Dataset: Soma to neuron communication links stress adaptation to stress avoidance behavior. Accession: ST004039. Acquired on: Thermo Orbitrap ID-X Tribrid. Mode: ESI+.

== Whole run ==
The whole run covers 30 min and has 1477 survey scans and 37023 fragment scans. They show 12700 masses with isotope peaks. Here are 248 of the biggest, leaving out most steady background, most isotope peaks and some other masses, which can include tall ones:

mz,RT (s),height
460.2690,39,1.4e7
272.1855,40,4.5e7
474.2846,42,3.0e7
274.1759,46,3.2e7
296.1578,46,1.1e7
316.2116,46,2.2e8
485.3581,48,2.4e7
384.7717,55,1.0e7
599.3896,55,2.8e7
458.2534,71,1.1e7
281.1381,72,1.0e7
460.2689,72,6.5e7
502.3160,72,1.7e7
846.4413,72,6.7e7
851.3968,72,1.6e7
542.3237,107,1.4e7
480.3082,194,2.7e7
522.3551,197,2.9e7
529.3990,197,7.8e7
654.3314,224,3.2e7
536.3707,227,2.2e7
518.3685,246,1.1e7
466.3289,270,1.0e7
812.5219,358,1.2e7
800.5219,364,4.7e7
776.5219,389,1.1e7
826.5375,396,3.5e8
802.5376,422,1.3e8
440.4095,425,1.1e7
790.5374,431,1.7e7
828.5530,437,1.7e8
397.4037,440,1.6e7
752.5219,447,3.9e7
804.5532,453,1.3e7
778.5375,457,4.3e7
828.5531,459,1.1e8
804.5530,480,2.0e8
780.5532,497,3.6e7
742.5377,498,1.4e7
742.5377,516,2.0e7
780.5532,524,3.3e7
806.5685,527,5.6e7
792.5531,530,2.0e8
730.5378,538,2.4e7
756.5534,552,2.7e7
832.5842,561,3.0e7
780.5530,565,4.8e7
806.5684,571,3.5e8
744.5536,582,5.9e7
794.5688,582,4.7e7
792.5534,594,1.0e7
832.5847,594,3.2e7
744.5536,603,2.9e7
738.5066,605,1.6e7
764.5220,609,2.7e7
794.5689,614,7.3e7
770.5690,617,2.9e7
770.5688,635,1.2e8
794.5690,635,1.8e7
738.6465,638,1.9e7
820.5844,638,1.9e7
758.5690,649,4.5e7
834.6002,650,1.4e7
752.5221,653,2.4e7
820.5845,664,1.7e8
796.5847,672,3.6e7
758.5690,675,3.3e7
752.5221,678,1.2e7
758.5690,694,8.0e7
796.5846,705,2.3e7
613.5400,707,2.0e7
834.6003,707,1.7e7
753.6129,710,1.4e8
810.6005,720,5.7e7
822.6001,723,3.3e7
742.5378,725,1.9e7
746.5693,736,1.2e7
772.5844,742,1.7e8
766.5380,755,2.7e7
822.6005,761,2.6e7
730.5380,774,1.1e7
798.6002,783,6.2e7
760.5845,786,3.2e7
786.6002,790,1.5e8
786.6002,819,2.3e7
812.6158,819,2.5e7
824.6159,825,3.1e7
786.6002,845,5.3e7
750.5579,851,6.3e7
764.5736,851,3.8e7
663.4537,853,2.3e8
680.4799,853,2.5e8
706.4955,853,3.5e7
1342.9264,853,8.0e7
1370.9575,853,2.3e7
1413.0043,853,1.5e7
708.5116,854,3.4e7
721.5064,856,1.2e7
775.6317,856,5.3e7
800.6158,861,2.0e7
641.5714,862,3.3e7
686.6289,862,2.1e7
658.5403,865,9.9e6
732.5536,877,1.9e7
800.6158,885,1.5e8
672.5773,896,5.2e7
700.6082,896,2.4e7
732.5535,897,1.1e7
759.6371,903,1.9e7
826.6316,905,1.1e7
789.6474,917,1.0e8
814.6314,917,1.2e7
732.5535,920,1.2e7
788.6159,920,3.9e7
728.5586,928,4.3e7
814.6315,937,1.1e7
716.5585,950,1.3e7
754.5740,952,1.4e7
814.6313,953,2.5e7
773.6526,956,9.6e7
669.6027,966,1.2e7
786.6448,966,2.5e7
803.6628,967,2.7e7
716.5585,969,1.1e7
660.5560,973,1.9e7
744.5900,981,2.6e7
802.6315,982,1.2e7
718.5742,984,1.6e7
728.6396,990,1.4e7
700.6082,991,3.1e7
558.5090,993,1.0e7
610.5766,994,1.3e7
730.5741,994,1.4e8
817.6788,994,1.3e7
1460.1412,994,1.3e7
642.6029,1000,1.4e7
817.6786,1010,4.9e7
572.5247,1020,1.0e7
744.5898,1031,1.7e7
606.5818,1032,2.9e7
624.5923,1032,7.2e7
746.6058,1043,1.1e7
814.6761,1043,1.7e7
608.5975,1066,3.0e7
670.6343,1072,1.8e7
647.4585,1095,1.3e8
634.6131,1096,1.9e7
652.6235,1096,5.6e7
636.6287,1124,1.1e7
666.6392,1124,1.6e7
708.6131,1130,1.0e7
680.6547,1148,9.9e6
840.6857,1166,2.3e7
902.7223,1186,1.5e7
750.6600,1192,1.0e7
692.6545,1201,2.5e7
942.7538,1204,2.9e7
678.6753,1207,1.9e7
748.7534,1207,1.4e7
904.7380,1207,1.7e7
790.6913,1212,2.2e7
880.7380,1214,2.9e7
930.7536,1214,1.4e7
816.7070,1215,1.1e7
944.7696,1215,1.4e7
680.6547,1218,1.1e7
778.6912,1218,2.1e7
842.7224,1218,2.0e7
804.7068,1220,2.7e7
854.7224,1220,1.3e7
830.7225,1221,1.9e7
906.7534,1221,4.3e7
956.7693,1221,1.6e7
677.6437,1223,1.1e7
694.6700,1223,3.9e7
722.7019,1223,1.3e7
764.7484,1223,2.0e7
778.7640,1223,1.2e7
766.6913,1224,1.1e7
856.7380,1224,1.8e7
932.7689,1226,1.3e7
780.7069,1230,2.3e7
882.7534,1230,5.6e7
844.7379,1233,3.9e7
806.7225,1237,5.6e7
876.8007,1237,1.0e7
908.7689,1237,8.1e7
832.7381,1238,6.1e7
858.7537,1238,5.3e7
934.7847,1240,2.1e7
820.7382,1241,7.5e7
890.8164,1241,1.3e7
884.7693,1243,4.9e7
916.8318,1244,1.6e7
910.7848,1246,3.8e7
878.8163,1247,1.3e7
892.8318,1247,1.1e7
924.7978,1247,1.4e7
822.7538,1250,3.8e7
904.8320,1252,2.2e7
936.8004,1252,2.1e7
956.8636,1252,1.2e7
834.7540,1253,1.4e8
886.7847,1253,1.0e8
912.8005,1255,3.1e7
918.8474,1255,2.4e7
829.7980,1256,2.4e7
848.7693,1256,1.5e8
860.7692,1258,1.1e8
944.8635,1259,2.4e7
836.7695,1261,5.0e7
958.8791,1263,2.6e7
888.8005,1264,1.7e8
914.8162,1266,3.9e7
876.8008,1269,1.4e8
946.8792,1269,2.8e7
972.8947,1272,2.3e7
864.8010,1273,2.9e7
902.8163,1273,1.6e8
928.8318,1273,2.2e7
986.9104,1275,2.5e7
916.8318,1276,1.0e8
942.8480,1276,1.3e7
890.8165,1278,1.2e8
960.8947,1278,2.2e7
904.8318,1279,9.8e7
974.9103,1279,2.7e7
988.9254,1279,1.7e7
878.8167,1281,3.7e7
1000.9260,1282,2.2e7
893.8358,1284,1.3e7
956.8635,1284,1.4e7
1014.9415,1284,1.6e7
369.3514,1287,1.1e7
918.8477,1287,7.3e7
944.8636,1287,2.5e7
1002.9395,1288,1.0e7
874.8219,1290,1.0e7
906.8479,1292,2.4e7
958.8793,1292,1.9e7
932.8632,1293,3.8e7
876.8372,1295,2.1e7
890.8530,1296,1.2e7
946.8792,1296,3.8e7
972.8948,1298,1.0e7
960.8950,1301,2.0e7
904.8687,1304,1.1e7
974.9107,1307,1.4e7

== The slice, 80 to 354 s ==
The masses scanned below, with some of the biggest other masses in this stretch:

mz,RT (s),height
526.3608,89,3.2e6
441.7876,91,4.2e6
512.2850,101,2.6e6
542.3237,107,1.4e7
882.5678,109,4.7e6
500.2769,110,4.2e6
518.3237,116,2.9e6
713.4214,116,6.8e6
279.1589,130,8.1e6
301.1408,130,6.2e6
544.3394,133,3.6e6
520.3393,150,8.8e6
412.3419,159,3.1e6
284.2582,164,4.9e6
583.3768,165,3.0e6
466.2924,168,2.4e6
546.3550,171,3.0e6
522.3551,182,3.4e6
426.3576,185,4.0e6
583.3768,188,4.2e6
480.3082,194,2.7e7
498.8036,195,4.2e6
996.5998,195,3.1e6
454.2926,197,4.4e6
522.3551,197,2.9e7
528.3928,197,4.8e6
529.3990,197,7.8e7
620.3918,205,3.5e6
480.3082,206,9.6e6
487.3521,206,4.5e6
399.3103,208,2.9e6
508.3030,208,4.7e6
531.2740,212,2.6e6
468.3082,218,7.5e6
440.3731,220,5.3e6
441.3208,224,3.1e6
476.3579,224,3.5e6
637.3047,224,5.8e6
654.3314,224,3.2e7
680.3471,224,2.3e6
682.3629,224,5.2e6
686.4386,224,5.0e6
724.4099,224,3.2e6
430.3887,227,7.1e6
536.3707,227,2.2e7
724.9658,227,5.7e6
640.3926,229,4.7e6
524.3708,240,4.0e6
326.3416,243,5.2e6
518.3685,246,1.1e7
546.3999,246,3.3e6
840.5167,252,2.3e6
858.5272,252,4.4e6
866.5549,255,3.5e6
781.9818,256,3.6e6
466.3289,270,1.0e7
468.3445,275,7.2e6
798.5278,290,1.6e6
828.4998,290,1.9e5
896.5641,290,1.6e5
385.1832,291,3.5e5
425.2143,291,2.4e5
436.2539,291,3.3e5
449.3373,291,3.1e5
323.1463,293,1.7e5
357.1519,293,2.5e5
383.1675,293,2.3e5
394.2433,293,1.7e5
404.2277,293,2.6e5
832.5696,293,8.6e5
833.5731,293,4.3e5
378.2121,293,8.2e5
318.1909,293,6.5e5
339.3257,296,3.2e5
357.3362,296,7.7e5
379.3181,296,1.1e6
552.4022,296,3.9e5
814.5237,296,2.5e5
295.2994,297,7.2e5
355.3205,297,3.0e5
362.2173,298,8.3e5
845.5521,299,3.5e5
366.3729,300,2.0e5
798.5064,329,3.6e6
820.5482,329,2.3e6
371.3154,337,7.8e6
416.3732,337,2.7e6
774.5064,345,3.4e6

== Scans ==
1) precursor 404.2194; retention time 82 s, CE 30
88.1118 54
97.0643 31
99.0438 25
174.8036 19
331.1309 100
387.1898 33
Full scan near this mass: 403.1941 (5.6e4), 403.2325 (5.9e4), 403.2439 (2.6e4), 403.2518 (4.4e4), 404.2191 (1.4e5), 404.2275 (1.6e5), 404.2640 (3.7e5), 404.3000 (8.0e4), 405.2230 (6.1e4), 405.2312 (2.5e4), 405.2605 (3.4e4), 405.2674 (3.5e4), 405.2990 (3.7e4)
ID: Fragments with one fitting formula: 99.0438 C5H7O2+, 97.0643 C6H9O+, 88.1118 C5H14N+. The spectrum may be mixed.

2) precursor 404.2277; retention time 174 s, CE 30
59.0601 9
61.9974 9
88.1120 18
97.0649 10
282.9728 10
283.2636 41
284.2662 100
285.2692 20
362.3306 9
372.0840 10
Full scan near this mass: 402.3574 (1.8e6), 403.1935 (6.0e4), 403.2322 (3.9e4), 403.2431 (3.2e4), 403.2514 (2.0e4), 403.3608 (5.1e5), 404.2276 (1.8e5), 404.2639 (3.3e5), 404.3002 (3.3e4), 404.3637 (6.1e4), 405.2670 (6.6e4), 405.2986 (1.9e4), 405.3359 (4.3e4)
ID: Fragments with one fitting formula: 97.0649 C6H9O+, 88.1120 C5H14N+, 59.0601 C2H7N2+. The spectrum may be mixed.

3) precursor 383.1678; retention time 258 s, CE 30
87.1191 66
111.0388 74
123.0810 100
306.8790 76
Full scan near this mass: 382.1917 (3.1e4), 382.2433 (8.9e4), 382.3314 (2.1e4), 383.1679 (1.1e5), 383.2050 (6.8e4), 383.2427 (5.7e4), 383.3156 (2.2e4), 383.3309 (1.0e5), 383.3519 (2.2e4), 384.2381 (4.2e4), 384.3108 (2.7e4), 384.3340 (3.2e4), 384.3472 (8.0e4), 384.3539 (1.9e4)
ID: Tentative composition C17H28NaO8+. Another ion of the same compound would help confirm this. The spectrum may be mixed.

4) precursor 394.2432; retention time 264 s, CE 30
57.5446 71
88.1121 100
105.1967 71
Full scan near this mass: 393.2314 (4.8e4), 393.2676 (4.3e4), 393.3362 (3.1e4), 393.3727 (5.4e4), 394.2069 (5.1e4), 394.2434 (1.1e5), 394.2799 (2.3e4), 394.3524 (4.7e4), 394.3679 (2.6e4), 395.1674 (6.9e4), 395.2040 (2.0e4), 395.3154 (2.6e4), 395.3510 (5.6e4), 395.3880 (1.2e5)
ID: Tentative composition C18H36NO8+. Another ion of the same compound would help confirm this. Some main peaks are unassigned, so the spectrum may be mixed. The spectrum may be mixed.

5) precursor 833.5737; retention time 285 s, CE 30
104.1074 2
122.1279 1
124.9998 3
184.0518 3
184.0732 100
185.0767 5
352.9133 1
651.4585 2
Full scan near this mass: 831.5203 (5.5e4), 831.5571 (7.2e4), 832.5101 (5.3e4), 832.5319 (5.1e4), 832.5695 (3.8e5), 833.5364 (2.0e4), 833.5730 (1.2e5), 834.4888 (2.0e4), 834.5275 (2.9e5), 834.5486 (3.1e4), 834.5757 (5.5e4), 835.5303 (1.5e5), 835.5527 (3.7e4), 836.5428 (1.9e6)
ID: Tentative composition C44H83NO11P+. What was isolated is the M+1 isotope of that ion.

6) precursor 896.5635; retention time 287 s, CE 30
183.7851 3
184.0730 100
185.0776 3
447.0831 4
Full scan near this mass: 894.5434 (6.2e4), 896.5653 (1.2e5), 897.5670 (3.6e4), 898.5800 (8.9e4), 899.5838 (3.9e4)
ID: Tentative composition C48H83NO12P+.
Assigned peaks: 184.0730 C5H15NO4P+

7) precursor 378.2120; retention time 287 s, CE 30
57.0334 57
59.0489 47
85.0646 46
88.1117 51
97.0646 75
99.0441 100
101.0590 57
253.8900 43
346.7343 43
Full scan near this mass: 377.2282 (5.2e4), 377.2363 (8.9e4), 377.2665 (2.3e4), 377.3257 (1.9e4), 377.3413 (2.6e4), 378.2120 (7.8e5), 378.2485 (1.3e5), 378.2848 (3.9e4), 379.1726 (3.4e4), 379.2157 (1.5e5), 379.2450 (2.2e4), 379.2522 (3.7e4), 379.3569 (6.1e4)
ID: Tentative composition C17H32NO8+.
Assigned peaks: 57.0334 C3H5O+; 59.0489 C3H7O+; 85.0646 C5H9O+; 88.1117 C5H14N+; 97.0646 C6H9O+; 99.0441 C5H7O2+; 101.0590 C5H9O2+
Candidates for C17H28O8 [M+NH4]+, with the chance of each: C(OCC(COCC1CO1)(COCC1CO1)COCC1CO1)C1CO1, p=22%; not listed, p=78%

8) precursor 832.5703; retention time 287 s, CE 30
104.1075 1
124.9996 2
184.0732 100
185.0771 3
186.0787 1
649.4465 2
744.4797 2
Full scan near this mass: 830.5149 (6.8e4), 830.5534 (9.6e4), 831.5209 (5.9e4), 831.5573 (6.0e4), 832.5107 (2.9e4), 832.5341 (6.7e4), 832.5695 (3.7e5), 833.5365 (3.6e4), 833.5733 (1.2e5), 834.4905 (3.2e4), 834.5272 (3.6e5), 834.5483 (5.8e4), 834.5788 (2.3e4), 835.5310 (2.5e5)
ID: Tentative composition C44H83NO11P+. This scan alone may not settle the call.
Assigned peaks: 184.0732 C5H15NO4P+

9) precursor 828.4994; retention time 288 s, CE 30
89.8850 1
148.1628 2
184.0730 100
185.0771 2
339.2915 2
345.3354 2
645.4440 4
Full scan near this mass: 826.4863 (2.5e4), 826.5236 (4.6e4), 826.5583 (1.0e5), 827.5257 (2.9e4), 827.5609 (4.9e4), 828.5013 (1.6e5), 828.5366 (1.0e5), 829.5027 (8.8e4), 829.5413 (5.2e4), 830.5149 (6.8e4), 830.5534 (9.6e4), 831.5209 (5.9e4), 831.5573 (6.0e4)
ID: Tentative composition C41H76NNaO12P+. Another ion of the same compound would help confirm this.

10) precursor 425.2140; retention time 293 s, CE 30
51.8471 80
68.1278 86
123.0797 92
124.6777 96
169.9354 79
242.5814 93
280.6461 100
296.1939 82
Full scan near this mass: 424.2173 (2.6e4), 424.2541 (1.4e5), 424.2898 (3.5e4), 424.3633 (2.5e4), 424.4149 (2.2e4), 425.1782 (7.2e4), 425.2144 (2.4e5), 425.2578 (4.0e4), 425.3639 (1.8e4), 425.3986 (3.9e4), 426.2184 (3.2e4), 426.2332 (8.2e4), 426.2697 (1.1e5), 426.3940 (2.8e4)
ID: Tentative composition C20H34NaO8+. Another ion of the same compound would help confirm this. Some main peaks are unassigned, so the spectrum may be mixed.

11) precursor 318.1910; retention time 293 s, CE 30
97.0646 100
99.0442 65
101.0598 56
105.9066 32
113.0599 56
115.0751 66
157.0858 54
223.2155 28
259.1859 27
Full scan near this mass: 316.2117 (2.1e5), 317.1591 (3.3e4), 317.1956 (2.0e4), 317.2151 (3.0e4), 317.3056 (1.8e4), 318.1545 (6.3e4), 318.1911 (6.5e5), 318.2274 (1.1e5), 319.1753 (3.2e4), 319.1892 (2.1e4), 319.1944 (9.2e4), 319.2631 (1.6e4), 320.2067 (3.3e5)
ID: Ion C15H28NO6+, likely [M+NH4]+ of C15H24O6; structure open.
Assigned peaks: 97.0646 C6H9O+; 99.0442 C5H7O2+; 101.0598 C5H9O2+; 113.0599 C6H9O2+; 115.0751 C6H11O2+; 157.0858 C8H13O3+

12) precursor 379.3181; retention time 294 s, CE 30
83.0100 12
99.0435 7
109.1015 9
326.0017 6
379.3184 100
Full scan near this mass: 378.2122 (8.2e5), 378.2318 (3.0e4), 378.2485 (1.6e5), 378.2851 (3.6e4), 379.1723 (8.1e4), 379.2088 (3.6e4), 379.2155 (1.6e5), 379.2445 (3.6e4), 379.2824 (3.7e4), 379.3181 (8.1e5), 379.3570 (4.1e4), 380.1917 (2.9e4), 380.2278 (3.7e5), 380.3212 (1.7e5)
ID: Ion C22H44NaO3+, likely [M+Na]+ of C22H44O3; structure open. Another ion of the same compound would help confirm this.
Assigned peaks: 83.0100 C2H4NaO2+; 99.0435 C5H7O2+; 109.1015 C8H13+; 379.3184 C22H44NaO3+ (precursor)

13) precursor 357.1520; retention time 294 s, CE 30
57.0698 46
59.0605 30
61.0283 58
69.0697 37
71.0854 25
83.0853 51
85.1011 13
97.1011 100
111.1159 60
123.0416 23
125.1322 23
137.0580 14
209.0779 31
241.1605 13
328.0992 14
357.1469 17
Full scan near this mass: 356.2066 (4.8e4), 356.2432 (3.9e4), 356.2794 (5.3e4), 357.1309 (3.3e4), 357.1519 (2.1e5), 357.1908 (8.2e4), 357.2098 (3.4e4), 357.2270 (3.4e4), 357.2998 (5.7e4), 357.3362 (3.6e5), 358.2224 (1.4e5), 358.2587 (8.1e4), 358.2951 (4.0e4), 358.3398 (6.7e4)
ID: Fragments with one fitting formula: 125.1322 C9H17+, 97.1011 C7H13+, 85.1011 C6H13+, 83.0853 C6H11+, 71.0854 C5H11+, 69.0697 C5H9+, 61.0283 C2H5O2+, 59.0605 C2H7N2+, 57.0698 C4H9+. The spectrum may be mixed.

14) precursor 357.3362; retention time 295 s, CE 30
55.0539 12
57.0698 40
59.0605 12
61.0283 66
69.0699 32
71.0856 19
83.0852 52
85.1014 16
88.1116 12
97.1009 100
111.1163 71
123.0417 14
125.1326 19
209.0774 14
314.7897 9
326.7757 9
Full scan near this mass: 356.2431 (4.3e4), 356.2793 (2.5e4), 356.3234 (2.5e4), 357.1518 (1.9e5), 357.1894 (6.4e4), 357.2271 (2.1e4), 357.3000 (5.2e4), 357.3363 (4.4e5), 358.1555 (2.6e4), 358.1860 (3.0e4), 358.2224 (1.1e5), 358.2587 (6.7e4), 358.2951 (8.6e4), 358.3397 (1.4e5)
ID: Appears at about the same time as scan 12, and the two masses fit one molecule, C22H44O3, as [M+Na]+ there and [M+H]+ here. That would make the ion C22H45O3+.
Assigned peaks: 55.0539 C4H7+; 57.0698 C4H9+; 61.0283 C2H5O2+; 69.0699 C5H9+; 71.0856 C5H11+; 83.0852 C6H11+; 85.1014 C6H13+; 97.1009 C7H13+; 111.1163 C8H15+; 125.1326 C9H17+
Candidates for C22H44O3 [M+H]+, with the chance of each: 20-hydroxyicosyl acetate, CC(=O)OCCCCCCCCCCCCCCCCCCCCO, p=23%; not listed, p=77%

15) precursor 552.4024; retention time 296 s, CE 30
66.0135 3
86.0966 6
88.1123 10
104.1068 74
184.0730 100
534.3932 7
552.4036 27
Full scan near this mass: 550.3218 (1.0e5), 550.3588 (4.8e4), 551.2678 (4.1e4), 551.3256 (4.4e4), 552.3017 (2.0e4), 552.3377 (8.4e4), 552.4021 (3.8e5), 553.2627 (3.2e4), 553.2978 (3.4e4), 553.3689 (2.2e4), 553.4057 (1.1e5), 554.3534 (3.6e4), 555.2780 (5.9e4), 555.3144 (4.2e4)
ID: Lipid: LPC 20:0 (C28H58NO7P, [M+H]+).
Assigned peaks: 86.0966 C5H12N+; 88.1123 C5H14N+; 104.1068 C5H14NO+; 184.0730 C5H15NO4P+; 552.4036 C28H59NO7P+ (precursor)

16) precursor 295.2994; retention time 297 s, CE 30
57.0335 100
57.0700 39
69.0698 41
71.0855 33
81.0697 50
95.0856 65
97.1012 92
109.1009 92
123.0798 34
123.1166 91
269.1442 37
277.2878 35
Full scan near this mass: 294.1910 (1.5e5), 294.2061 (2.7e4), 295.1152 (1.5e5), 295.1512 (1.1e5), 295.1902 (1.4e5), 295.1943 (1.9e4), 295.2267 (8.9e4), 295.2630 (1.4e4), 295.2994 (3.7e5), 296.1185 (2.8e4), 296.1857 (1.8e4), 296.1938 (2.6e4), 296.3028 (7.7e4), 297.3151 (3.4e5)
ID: The ion is C20H39O+.
Assigned peaks: 57.0335 C3H5O+; 57.0700 C4H9+; 69.0698 C5H9+; 71.0855 C5H11+; 81.0697 C6H9+; 95.0856 C7H11+; 97.1012 C7H13+; 109.1009 C8H13+; 123.1166 C9H15+; 277.2878 C20H37+ loss of H2O
Candidates for C20H38O [M+H]+, with the chance of each: icos-11-en-3-one, CCCCCCCCC=CCCCCCCCC(=O)CC, p=8%; not listed, p=92%

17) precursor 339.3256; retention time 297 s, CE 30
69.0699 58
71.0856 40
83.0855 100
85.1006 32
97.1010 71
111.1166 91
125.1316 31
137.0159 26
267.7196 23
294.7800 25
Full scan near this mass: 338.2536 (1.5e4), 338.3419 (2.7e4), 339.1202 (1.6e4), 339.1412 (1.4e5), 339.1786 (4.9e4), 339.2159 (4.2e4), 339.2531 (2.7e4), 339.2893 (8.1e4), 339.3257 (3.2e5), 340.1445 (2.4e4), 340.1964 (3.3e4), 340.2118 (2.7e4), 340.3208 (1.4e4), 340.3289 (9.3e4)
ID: The ion is C22H43O2+.
Assigned peaks: 69.0699 C5H9+; 71.0856 C5H11+; 83.0855 C6H11+; 85.1006 C6H13+; 97.1010 C7H13+; 111.1166 C8H15+; 125.1316 C9H17+

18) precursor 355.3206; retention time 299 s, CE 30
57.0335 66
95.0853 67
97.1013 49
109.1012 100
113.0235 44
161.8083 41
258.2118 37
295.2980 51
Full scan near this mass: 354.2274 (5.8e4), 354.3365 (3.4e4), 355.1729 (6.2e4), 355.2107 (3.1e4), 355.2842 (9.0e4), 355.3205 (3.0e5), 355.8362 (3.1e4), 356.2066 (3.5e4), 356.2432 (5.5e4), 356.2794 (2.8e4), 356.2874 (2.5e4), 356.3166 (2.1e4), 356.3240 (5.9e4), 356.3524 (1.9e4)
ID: The ion is C22H43O3+.
Assigned peaks: 57.0335 C3H5O+; 95.0853 C7H11+; 97.1013 C7H13+; 109.1012 C8H13+; 295.2980 C20H39O+ loss of C2H4O2

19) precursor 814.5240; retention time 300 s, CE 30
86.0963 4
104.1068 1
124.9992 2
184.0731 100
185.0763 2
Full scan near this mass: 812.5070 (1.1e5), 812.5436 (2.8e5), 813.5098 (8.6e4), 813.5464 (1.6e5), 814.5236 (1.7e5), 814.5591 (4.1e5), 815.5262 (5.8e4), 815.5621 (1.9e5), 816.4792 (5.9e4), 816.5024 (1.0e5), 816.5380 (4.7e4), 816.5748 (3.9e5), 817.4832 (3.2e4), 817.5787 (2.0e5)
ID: Tentative composition C43H77NO11P+. Likely class: Glycerophospholipids. The spectrum may be mixed.
Assigned peaks: 184.0731 C5H15NO4P+

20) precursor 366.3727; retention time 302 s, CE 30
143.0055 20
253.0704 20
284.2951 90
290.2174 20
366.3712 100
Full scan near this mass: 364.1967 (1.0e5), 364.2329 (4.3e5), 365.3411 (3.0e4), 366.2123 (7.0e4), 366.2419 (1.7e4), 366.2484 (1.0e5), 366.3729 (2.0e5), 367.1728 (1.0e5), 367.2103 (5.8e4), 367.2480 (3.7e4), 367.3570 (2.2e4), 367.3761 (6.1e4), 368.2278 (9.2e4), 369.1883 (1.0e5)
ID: Tentative composition C24H48NO+.
Assigned peaks: 284.2951 C18H38NO+ loss of C6H10; 366.3712 C24H48NO+ (precursor)

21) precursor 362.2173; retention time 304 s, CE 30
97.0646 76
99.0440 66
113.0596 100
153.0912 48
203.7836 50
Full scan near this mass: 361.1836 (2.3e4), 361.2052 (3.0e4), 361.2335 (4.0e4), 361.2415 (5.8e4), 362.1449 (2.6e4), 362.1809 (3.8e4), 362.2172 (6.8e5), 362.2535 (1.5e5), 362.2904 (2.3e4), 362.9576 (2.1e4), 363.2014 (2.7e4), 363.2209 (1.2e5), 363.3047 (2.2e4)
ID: The ion is C17H32NO7+.
Assigned peaks: 97.0646 C6H9O+; 99.0440 C5H7O2+; 113.0596 C6H9O2+; 153.0912 C9H13O2+

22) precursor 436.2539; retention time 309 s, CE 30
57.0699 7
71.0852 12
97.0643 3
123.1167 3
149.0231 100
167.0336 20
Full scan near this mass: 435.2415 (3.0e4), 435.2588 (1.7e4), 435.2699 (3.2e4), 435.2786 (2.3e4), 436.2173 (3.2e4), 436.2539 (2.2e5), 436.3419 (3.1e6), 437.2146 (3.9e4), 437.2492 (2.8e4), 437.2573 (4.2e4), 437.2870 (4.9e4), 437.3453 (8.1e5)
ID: Fragments with one fitting formula: 71.0852 C5H11+, 57.0699 C4H9+. The spectrum may be mixed.

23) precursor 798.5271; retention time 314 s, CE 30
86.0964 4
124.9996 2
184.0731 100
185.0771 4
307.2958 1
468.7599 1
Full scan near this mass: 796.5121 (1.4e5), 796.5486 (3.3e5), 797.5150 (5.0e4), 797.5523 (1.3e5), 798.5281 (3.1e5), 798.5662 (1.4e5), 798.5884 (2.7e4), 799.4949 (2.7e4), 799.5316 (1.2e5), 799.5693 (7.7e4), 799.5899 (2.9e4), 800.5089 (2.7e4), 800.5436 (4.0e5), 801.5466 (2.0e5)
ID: The ion is C41H78NNaO10P+. Likely class: Glycerophospholipids. Another ion of the same compound would help confirm this.

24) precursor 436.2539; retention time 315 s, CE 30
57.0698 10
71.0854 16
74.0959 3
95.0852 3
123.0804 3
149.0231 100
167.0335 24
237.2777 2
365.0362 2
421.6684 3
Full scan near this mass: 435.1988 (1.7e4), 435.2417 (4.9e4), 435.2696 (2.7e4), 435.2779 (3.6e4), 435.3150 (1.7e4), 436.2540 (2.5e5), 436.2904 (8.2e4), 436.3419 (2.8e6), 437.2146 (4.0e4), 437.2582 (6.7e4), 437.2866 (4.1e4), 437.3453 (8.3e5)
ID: Fragments with one fitting formula: 71.0854 C5H11+, 57.0698 C4H9+. The spectrum may be mixed.

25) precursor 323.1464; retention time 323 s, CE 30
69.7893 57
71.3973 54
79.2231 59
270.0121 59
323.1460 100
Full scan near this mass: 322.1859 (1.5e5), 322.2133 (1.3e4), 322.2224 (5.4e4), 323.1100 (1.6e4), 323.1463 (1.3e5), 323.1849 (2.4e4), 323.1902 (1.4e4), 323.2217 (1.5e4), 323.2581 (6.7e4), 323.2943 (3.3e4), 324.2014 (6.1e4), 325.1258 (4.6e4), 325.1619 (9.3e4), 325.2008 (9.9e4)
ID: Tentative composition C15H24NaO6+. Another ion of the same compound would help confirm this. Some main peaks are unassigned, so the spectrum may be mixed. The spectrum may be mixed.

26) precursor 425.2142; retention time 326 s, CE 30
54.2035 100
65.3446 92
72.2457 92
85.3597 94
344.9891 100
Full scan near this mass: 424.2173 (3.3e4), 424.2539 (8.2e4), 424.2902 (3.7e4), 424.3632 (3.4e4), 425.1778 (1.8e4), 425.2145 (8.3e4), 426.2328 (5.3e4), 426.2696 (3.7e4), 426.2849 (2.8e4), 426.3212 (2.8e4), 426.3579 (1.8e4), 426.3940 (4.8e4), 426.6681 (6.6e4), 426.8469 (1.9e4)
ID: Tentative composition C20H34NaO8+. Another ion of the same compound would help confirm this. Some main peaks are unassigned, so the spectrum may be mixed.

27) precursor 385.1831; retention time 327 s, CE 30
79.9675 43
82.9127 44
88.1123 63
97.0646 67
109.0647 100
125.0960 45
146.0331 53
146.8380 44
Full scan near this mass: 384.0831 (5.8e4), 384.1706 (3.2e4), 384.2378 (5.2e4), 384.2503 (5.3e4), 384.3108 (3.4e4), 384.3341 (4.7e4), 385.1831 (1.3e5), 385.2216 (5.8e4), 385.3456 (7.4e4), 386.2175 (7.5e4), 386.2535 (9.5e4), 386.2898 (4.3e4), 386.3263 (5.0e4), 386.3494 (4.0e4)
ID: Tentative composition C17H30NaO8+. Another ion of the same compound would help confirm this. The spectrum may be mixed.
Assigned peaks: 97.0646 C6H9O+; 109.0647 C7H9O+; 125.0960 C8H13O+

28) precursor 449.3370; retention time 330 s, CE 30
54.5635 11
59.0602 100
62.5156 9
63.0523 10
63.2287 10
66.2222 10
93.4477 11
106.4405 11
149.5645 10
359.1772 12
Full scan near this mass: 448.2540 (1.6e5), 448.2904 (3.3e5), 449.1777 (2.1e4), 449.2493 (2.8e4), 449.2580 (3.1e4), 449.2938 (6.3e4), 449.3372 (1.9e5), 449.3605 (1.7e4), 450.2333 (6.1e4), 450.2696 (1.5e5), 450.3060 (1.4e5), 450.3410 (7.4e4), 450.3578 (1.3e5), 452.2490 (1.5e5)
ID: Tentative composition C26H45N2O4+. This scan alone may not settle the call.
Assigned peaks: 59.0602 C2H7N2+

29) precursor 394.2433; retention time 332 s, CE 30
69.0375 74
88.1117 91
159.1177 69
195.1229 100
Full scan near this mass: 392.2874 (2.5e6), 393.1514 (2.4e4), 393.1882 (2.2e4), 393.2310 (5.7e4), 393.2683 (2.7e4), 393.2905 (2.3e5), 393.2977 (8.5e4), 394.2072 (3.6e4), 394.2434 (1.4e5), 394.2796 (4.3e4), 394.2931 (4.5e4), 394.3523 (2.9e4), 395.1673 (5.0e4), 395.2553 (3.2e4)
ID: Tentative composition C18H36NO8+. Another ion of the same compound would help confirm this. The spectrum may be mixed.
Assigned peaks: 88.1117 C5H14N+; 195.1229 C8H19O5+

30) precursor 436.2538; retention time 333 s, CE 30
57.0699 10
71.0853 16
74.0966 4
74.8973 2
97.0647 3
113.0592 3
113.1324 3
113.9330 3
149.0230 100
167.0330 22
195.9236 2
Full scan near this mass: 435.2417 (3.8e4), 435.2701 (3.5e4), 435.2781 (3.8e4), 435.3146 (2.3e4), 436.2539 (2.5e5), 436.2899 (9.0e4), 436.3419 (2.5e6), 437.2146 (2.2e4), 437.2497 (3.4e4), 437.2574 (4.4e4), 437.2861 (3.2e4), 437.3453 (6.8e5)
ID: Fragments with one fitting formula: 71.0853 C5H11+, 57.0699 C4H9+. The spectrum may be mixed.

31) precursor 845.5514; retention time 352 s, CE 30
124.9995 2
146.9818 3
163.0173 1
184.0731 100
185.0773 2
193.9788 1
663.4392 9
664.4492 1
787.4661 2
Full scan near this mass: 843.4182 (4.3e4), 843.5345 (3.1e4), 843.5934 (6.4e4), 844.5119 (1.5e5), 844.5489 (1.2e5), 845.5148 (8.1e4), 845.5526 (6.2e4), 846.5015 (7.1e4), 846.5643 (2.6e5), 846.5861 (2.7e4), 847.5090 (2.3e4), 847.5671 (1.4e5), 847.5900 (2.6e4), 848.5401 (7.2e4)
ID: A weak lead: PC 40:9;O, C48H78NO9P, [M+H]+. What was isolated is the M+1 isotope of that ion. The spectrum may be mixed.

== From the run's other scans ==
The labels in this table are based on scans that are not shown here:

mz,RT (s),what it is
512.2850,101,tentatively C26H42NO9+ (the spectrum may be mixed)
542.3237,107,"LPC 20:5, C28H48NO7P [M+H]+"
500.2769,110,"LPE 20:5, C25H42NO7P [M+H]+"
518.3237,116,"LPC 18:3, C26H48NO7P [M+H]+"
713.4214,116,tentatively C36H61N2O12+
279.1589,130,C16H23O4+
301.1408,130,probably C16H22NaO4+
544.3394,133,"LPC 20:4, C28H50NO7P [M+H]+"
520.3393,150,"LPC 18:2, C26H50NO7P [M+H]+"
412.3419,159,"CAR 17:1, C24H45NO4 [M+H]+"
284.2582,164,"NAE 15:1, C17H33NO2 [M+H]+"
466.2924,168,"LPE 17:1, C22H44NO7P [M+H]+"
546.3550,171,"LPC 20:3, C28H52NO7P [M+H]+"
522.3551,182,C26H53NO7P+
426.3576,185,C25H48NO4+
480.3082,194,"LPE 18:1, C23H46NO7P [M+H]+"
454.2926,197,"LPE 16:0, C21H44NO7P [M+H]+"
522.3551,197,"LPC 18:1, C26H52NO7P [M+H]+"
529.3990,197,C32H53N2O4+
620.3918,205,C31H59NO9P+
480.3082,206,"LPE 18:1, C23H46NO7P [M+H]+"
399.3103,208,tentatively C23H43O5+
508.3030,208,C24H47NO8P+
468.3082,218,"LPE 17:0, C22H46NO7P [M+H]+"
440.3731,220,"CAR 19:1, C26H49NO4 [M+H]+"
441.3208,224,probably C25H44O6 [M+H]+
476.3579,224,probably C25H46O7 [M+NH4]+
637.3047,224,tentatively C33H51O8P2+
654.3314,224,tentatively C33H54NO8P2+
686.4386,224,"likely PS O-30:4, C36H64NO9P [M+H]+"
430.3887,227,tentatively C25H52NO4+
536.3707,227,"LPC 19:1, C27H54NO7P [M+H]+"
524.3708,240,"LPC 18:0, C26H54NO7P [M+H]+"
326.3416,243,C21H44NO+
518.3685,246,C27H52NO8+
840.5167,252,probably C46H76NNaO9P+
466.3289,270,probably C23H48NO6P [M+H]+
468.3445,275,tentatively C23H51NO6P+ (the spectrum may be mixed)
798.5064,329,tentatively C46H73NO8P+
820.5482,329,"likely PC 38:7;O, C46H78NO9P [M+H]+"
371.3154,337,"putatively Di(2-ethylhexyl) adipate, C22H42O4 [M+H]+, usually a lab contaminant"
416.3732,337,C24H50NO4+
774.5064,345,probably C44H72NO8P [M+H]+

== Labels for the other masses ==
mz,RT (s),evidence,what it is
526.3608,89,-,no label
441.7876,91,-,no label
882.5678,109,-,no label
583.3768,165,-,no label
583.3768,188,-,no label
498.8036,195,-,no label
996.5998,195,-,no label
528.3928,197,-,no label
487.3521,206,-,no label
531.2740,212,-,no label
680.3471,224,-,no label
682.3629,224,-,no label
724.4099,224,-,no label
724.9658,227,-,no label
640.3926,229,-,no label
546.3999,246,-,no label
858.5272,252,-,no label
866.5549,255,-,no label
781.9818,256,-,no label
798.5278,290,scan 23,probably C41H78NNaO10P+
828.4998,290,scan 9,tentatively C41H76NNaO12P+
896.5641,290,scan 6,tentatively C48H83NO12P+
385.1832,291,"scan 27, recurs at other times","tentatively C17H30NaO8+ (the spectrum may be mixed) (perhaps background, or a peak's tail)"
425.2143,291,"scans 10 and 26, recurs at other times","tentatively C20H34NaO8+ (the spectrum may be mixed) (perhaps background, or a peak's tail)"
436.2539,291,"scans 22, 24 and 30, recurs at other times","no label (perhaps background, or a peak's tail)"
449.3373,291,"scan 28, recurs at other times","tentatively C26H45N2O4+ (perhaps background, or a peak's tail)"
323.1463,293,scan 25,tentatively C15H24NaO6+ (the spectrum may be mixed)
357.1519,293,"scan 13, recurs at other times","no label (perhaps background, or a peak's tail)"
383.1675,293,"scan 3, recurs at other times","tentatively C17H28NaO8+ (the spectrum may be mixed) (perhaps background, or a peak's tail)"
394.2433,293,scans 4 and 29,tentatively C18H36NO8+ (the spectrum may be mixed)
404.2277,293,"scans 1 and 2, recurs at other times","no label (perhaps background, or a peak's tail)"
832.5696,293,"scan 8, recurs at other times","tentatively C44H83NO11P+ (perhaps background, or a peak's tail)"
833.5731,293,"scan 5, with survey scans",probably an isotope peak of 832.5696
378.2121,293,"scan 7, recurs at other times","tentatively C17H32NO8+ (perhaps background, or a peak's tail)"
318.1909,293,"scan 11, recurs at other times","probably C15H24O6 [M+NH4]+ (perhaps background, or a peak's tail)"
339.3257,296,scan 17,C22H43O2+
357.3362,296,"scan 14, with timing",probably [M+H]+ of the molecule that gives 379.3181 (C22H44O3)
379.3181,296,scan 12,probably C22H44O3 [M+Na]+
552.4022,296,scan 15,"LPC 20:0, C28H58NO7P [M+H]+"
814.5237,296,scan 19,tentatively C43H77NO11P+ (the spectrum may be mixed)
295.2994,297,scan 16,C20H39O+
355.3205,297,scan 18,C22H43O3+
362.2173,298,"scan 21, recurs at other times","C17H32NO7+ (perhaps background, or a peak's tail)"
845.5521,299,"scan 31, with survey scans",probably an isotope peak of 844.5484
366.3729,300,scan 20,tentatively C24H48NO+

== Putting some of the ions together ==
- At 296 s, 2 masses probably come from one molecule, C22H44O3: 379.3181 [M+Na]+ and 357.3362 [M+H]+.